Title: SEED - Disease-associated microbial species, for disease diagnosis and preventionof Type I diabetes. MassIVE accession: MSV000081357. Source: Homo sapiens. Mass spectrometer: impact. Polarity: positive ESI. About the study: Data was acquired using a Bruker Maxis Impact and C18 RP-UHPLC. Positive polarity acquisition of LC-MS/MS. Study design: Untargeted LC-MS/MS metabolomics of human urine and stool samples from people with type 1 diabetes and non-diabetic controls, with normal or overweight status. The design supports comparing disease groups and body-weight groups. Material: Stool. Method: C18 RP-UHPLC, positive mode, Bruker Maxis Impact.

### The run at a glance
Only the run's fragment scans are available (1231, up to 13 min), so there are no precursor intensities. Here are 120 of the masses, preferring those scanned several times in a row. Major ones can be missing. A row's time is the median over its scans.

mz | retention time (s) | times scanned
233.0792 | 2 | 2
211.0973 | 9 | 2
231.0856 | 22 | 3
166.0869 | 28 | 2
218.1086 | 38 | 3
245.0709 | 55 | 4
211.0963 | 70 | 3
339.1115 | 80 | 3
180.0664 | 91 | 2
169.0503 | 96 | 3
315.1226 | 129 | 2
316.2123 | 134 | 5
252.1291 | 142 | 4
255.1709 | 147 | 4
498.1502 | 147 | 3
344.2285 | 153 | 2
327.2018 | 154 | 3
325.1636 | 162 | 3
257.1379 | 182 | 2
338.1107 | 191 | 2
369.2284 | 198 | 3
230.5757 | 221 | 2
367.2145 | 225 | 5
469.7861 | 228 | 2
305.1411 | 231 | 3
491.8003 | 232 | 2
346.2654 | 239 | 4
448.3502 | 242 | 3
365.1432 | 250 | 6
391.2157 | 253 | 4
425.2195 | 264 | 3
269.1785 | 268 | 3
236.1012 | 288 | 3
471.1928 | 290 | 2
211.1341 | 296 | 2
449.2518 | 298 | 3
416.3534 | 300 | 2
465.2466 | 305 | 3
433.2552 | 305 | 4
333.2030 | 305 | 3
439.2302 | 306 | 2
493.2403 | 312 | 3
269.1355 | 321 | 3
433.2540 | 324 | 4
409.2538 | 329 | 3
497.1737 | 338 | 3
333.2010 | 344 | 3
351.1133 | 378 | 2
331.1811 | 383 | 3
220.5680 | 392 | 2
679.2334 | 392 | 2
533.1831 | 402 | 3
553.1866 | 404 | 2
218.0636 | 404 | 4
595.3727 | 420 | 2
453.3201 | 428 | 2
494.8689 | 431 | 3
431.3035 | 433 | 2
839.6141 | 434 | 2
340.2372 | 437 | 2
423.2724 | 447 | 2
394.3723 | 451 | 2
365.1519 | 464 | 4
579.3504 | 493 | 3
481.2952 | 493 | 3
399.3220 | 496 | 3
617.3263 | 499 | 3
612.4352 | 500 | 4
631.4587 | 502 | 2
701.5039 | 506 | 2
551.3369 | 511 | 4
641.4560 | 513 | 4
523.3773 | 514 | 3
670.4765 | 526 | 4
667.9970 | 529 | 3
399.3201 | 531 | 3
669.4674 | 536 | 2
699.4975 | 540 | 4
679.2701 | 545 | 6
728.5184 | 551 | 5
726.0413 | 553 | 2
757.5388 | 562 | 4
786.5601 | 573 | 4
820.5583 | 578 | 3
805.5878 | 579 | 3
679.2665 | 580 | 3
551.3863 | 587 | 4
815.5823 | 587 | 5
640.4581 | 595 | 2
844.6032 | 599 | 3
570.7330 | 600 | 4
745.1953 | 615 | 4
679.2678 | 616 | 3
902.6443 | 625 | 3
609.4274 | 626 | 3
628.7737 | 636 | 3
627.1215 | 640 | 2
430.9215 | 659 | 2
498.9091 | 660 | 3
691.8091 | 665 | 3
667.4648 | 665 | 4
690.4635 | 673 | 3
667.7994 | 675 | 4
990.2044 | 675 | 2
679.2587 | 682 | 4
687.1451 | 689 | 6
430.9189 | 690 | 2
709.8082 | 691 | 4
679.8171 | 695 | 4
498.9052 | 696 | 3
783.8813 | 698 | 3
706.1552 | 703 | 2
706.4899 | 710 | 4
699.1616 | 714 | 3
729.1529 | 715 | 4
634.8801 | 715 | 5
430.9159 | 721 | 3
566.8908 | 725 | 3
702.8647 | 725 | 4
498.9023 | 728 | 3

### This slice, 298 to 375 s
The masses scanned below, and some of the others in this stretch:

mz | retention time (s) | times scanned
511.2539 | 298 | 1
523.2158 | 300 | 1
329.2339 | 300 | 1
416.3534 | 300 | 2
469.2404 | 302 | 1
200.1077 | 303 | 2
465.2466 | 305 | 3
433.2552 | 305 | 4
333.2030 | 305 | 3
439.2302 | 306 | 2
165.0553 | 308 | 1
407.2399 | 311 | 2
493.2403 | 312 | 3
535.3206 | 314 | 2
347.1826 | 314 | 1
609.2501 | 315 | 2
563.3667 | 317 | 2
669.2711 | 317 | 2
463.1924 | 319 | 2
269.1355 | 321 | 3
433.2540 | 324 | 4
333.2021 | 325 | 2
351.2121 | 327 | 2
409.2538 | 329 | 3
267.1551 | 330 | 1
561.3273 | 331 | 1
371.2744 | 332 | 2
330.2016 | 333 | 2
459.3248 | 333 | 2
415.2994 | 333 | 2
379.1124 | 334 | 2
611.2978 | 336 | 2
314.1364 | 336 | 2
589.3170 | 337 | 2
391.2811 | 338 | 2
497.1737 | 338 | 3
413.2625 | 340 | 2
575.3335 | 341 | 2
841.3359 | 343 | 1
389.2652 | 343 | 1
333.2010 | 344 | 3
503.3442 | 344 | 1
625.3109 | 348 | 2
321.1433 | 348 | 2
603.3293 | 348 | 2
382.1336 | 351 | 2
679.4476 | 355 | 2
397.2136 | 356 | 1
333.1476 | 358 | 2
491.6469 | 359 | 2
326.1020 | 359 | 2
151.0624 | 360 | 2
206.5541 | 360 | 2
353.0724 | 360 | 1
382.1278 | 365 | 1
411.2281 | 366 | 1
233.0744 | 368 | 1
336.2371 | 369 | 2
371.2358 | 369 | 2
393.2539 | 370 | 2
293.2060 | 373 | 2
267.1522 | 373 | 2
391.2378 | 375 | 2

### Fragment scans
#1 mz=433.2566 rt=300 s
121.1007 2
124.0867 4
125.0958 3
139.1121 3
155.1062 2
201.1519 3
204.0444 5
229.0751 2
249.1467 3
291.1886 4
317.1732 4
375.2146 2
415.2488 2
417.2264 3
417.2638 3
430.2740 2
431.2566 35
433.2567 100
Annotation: No confident match or formula.

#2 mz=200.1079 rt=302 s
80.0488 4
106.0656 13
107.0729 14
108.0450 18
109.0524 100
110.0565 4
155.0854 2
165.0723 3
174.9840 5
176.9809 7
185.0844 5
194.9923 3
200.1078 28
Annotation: Tentatively 3-(4-methylanilino)phenol, Cc1ccc(Nc2cccc(O)c2)cc1 or a related isomer (C13H13NO, [M+H]+). Class: Benzene and substituted derivatives.
Peak assignments: 106.0656 = C7H8N+ | 108.0450 = C6H6NO+ | 200.1078 = precursor

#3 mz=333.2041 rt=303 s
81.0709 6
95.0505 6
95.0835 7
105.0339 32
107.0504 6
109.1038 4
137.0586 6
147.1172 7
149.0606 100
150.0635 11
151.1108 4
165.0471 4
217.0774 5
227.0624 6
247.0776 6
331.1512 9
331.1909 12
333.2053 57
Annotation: Tentative composition C20H29O4+. This scan alone may not settle the call.
Peak assignments: 81.0709 = C6H9+ | 95.0505 = C6H7O+ | 105.0339 = C7H5O+ | 107.0504 = C7H7O+ | 137.0586 = C8H9O2+ | 147.1172 = C11H15+ | 149.0606 = C9H9O2+ | 151.1108 = C10H15O+ | 333.2053 = precursor

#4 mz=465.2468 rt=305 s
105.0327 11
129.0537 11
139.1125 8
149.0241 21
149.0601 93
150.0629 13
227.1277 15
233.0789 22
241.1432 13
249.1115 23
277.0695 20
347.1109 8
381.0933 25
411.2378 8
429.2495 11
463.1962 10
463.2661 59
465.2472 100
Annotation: Tentative composition C23H38NaO8+.
Peak assignments: 139.1125 = C9H15O+ | 149.0241 = C8H5O3+ | 149.0601 = C9H9O2+ | 277.0695 = C12H14NaO6+ | 465.2472 = precursor
Structure candidates for C23H38O8 [M+Na]+, most likely first: CCCCOCCOCCOCCOCCOCCOCCOC(=O)c1ccccc1, p=48% | not listed, p=52%

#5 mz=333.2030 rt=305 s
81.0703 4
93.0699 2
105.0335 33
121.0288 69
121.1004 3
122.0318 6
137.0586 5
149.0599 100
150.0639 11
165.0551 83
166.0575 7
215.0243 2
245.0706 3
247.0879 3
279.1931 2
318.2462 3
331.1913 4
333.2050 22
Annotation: Tentative composition C20H29O4+. This scan alone may not settle the call.
Peak assignments: 105.0335 = C7H5O+ | 121.0288 = C7H5O2+ | 137.0586 = C8H9O2+ | 149.0599 = C9H9O2+ | 165.0551 = C9H9O3+ | 333.2050 = precursor

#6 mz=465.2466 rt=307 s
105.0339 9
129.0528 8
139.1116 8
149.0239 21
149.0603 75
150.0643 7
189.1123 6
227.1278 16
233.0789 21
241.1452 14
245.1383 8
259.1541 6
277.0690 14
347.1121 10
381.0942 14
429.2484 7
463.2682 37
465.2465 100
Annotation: Tentative composition C23H38NaO8+.
Peak assignments: 105.0339 = C7H5O+ | 129.0528 = C4H10NaO3+ | 139.1116 = C9H15O+ | 149.0239 = C8H5O3+ | 149.0603 = C9H9O2+ | 189.1123 = C9H17O4+ | 241.1452 = C13H21O4+ | 277.0690 = C12H14NaO6+ | 465.2465 = precursor
Structure candidates for C23H38O8 [M+Na]+, most likely first: CCCCOCCOCCOCCOCCOCCOCCOC(=O)c1ccccc1, p=48% | not listed, p=52%

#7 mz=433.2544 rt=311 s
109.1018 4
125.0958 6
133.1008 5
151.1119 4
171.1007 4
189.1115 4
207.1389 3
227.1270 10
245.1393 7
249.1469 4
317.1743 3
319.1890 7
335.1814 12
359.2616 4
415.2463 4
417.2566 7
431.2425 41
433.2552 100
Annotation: Formula candidates: C20H37N2O8+ 0.71. Top candidate: [M+H]+ of C20H36N2O8. If C20H37N2O8+: fragment formulas: 415.2463 C20H35N2O7+, 335.1814 C14H27N2O7+, 249.1469 C10H21N2O5+, 245.1393 C12H21O5+, 227.1270 C12H19O4+, 207.1389 C13H19O2+, 189.1115 C9H17O4+, 171.1007 C9H15O3+, 151.1119 C10H15O+, 133.1008 C10H13+, 125.0958 C8H13O+, 109.1018 C8H13+.

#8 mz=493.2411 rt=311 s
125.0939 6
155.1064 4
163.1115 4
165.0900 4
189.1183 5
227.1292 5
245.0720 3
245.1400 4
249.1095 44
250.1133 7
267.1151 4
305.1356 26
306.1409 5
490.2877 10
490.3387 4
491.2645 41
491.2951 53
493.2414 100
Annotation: Tentative composition C24H38NaO9+. This scan alone may not settle the call.

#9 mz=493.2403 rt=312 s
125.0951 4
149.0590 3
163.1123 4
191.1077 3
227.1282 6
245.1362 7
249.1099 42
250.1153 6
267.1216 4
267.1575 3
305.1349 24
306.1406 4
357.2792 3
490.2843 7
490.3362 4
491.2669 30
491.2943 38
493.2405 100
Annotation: Tentative composition C24H38NaO9+. This scan alone may not settle the call.

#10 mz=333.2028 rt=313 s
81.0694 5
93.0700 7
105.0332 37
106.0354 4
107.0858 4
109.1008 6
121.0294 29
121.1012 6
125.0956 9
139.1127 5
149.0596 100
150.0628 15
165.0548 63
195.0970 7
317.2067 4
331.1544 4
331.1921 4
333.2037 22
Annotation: Tentative composition C20H29O4+. This scan alone may not settle the call.
Peak assignments: 81.0694 = C6H9+ | 93.0700 = C7H9+ | 105.0332 = C7H5O+ | 109.1008 = C8H13+ | 121.0294 = C7H5O2+ | 121.1012 = C9H13+ | 125.0956 = C8H13O+ | 139.1127 = C9H15O+ | 149.0596 = C9H9O2+ | 165.0548 = C9H9O3+ | 333.2037 = precursor

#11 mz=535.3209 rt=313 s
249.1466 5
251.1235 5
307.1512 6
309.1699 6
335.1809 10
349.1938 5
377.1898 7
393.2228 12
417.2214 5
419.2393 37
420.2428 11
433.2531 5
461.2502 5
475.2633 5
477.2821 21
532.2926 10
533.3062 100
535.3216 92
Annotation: Formula candidates: C29H47N2O5S+ 0.10.

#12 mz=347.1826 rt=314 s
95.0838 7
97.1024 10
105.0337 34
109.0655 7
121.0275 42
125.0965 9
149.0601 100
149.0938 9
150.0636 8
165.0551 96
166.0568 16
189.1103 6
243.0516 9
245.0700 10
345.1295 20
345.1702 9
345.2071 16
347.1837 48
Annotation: Tentative composition C20H27O5+. This scan alone may not settle the call.
Peak assignments: 95.0838 = C7H11+ | 97.1024 = C7H13+ | 105.0337 = C7H5O+ | 109.0655 = C7H9O+ | 121.0275 = C7H5O2+ | 125.0965 = C8H13O+ | 149.0601 = C9H9O2+ | 165.0551 = C9H9O3+ | 189.1103 = C9H17O4+ | 347.1837 = precursor

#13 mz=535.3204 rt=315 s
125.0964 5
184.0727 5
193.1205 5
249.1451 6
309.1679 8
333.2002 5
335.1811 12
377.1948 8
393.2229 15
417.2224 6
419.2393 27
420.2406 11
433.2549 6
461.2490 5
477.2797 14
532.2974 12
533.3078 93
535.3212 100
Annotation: Formula candidates: C30H48O6P+ 0.59; C25H47N2O10+ 0.14. Top candidate: [M+H]+ of C30H47O6P. If C30H48O6P+: assigned ions: 477.2797 C27H42O5P+, 461.2490 C26H38O5P+, 417.2224 C24H34O4P+, 335.1811 C19H28O3P+, 193.1205 C12H17O2+, 125.0964 C8H13O+.

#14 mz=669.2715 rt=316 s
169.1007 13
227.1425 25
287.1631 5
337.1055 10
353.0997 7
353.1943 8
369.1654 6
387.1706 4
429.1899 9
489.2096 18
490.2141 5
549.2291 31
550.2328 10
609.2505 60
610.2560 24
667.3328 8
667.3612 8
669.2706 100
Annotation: Tentative composition C30H46NaO15+.
Peak assignments: 369.1654 = C20H26NaO5+ | 429.1899 = C22H30NaO7+ | 489.2096 = C24H34NaO9+ | 609.2505 = C28H42NaO13+ | 669.2706 = precursor

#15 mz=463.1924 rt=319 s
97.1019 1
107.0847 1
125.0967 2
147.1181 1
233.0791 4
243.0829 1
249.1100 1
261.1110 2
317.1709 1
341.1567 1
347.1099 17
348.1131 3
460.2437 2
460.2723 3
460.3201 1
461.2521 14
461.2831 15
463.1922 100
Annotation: Ion formula C22H32NaO9+; adduct and structure open. This scan alone may not settle the call.

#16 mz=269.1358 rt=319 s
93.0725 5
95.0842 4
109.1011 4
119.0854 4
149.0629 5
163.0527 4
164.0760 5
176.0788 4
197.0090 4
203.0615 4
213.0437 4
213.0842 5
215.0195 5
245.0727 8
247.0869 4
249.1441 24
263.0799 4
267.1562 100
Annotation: Tentative composition C14H21O5+. This scan alone may not settle the call. Much of the strong signal is not assigned to this ion.

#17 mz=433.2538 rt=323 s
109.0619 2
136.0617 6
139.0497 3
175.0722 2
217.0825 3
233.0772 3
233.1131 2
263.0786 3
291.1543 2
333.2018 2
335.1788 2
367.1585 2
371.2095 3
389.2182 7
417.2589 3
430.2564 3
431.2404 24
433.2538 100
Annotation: Formula candidates: C20H37N2O8+ 0.37.

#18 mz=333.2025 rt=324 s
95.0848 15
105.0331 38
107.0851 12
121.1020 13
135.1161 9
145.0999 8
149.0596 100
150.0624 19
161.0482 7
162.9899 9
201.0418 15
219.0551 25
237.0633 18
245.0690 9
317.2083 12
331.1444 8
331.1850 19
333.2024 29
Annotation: Tentative composition C20H29O4+. This scan alone may not settle the call.
Peak assignments: 95.0848 = C7H11+ | 105.0331 = C7H5O+ | 107.0851 = C8H11+ | 121.1020 = C9H13+ | 135.1161 = C10H15+ | 145.0999 = C11H13+ | 149.0596 = C9H9O2+

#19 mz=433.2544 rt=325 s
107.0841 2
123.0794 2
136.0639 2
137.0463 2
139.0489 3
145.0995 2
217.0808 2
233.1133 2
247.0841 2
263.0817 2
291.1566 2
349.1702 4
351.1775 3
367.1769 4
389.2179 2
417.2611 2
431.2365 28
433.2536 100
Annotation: Formula candidates: C20H37N2O8+ 0.11.

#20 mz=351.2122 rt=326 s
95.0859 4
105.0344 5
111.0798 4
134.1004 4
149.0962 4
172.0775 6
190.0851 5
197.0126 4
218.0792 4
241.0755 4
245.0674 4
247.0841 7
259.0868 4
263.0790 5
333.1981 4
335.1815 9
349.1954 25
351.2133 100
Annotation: Formula candidates: C15H31N2O7+ 0.27.

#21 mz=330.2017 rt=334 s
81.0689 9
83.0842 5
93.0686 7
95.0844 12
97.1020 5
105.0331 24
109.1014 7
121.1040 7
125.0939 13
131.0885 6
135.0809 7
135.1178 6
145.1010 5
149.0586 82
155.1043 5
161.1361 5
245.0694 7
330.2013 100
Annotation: By mass alone: 135.1178 C10H15+, 97.1020 C7H13+, 83.0842 C6H11+.

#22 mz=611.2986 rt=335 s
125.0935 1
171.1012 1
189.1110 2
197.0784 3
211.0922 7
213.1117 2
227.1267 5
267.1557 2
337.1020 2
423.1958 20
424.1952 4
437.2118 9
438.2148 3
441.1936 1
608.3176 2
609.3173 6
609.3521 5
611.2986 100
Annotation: Tentative composition C29H48NaO12+.
Peak assignments: 125.0935 = C6H14NaO+ | 189.1110 = C9H17O4+ | 197.0784 = C8H14NaO4+ | 211.0922 = C9H16NaO4+ | 267.1557 = C13H24NaO4+ | 423.1958 = C20H32NaO8+ | 437.2118 = C21H34NaO8+ | 611.2986 = precursor

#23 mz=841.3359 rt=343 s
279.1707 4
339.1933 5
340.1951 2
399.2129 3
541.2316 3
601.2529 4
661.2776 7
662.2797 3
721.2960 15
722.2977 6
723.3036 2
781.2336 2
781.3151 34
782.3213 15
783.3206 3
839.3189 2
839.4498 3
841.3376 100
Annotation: Losses from the precursor: C2H4O2 to 781.3151, C6H12O6 to 661.2776.

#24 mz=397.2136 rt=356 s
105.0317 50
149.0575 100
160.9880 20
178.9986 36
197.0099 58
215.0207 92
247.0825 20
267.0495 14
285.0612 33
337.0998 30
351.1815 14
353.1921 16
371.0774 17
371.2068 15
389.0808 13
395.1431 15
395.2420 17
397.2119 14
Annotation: Tentative composition C23H29N2O4+.
Peak assignments: 105.0317 = C7H5O+ | 149.0575 = C4H9N2O4+ | 397.2119 = precursor

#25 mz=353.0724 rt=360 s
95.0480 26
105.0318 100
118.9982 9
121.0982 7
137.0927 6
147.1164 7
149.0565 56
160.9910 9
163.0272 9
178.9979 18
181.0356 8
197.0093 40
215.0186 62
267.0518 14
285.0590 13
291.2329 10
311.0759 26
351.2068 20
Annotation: Formula candidates: C13H13N4O8+ 0.25; C11H18N2O9P+ 0.08.

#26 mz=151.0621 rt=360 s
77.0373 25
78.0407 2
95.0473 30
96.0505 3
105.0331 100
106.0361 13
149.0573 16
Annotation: Ion C6H7N4O+, likely [M+H]+ of C6H6N4O; structure open. This scan alone may not settle the call.

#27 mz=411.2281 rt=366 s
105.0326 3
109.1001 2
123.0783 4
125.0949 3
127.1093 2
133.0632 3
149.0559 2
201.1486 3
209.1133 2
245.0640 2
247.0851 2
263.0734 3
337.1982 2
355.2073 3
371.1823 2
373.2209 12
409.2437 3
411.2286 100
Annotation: No confident match or formula.

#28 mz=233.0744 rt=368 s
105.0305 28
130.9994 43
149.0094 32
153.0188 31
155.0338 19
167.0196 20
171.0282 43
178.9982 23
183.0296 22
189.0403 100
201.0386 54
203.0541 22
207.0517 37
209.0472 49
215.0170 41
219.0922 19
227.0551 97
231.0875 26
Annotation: Likely calcium adduct ion: CaC8H19NO2S+. This scan alone may not settle the call.

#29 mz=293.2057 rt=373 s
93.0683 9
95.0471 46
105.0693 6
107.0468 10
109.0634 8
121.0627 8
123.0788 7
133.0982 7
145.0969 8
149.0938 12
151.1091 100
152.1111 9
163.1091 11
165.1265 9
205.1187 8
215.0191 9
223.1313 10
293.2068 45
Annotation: Formula candidates: C13H29N2O5+ 0.60. Top candidate: [M+H]+ of C13H28N2O5. If C13H29N2O5+: peaks explained: 223.1313 C8H19N2O5+, 205.1187 C8H17N2O4+, 165.1265 C11H17O+, 163.1091 C6H15N2O3+, 151.1091 C5H15N2O3+, 149.0938 C5H13N2O3+, 145.0969 C6H13N2O2+, 133.0982 C5H13N2O2+, 123.0788 C8H11O+, 121.0627 C3H9N2O3+, 109.0634 C7H9O+, 107.0468 C2H7N2O3+, 105.0693 C8H9+, 93.0683 C7H9+.

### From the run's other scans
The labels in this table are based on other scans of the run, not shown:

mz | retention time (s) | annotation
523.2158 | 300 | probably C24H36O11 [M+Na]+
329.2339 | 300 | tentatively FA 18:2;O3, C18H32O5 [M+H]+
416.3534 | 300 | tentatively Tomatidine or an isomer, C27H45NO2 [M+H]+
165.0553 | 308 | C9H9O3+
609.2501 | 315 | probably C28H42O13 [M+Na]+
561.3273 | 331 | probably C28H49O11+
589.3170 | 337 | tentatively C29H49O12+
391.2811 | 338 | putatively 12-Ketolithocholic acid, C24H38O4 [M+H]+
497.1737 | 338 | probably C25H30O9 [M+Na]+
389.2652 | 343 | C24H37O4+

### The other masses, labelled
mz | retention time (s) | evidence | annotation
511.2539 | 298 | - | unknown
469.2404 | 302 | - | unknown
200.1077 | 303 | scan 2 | tentatively 3-(4-methylanilino)phenol or an isomer, C13H13NO [M+H]+
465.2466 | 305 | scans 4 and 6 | tentatively C23H38NaO8+
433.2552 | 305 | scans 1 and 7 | unknown
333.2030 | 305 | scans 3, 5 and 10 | tentatively C20H29O4+
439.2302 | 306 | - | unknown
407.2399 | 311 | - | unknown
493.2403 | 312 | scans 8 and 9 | tentatively C24H38NaO9+
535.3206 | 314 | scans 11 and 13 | unknown
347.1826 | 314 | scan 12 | tentatively C20H27O5+
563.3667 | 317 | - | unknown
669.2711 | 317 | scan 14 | tentatively C30H46NaO15+
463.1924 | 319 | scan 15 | probably C22H32NaO9+
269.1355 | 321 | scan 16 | tentatively C14H21O5+ (the spectrum may be mixed)
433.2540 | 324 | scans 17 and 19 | unknown
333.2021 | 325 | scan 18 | tentatively C20H29O4+
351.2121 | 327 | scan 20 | unknown
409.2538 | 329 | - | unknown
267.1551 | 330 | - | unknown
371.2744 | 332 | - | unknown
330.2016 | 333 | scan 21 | unknown
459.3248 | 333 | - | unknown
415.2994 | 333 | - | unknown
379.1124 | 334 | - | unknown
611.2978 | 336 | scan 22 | tentatively C29H48NaO12+
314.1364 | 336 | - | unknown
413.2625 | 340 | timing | probably [M+Na]+ of the molecule that gives 391.2811 (putatively 12-Ketolithocholic acid)
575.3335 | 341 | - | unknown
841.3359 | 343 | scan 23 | unknown
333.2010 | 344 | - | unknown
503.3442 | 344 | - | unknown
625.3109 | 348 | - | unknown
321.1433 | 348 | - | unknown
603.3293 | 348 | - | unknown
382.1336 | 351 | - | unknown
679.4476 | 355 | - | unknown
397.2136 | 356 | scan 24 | tentatively C23H29N2O4+
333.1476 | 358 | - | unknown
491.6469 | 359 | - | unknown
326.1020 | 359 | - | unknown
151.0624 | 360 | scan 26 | probably C6H6N4O [M+H]+
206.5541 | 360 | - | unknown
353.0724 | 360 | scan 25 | unknown
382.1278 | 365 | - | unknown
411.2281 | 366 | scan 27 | unknown
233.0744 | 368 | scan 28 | probably a calcium adduct ion
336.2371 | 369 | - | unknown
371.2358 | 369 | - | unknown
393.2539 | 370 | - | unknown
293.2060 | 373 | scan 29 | unknown
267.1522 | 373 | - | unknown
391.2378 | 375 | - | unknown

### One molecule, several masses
- At 338 s, 2 masses probably come from one molecule, putatively 12-Ketolithocholic acid (C24H38O4): 391.2811 [M+H]+ and 413.2625 [M+Na]+.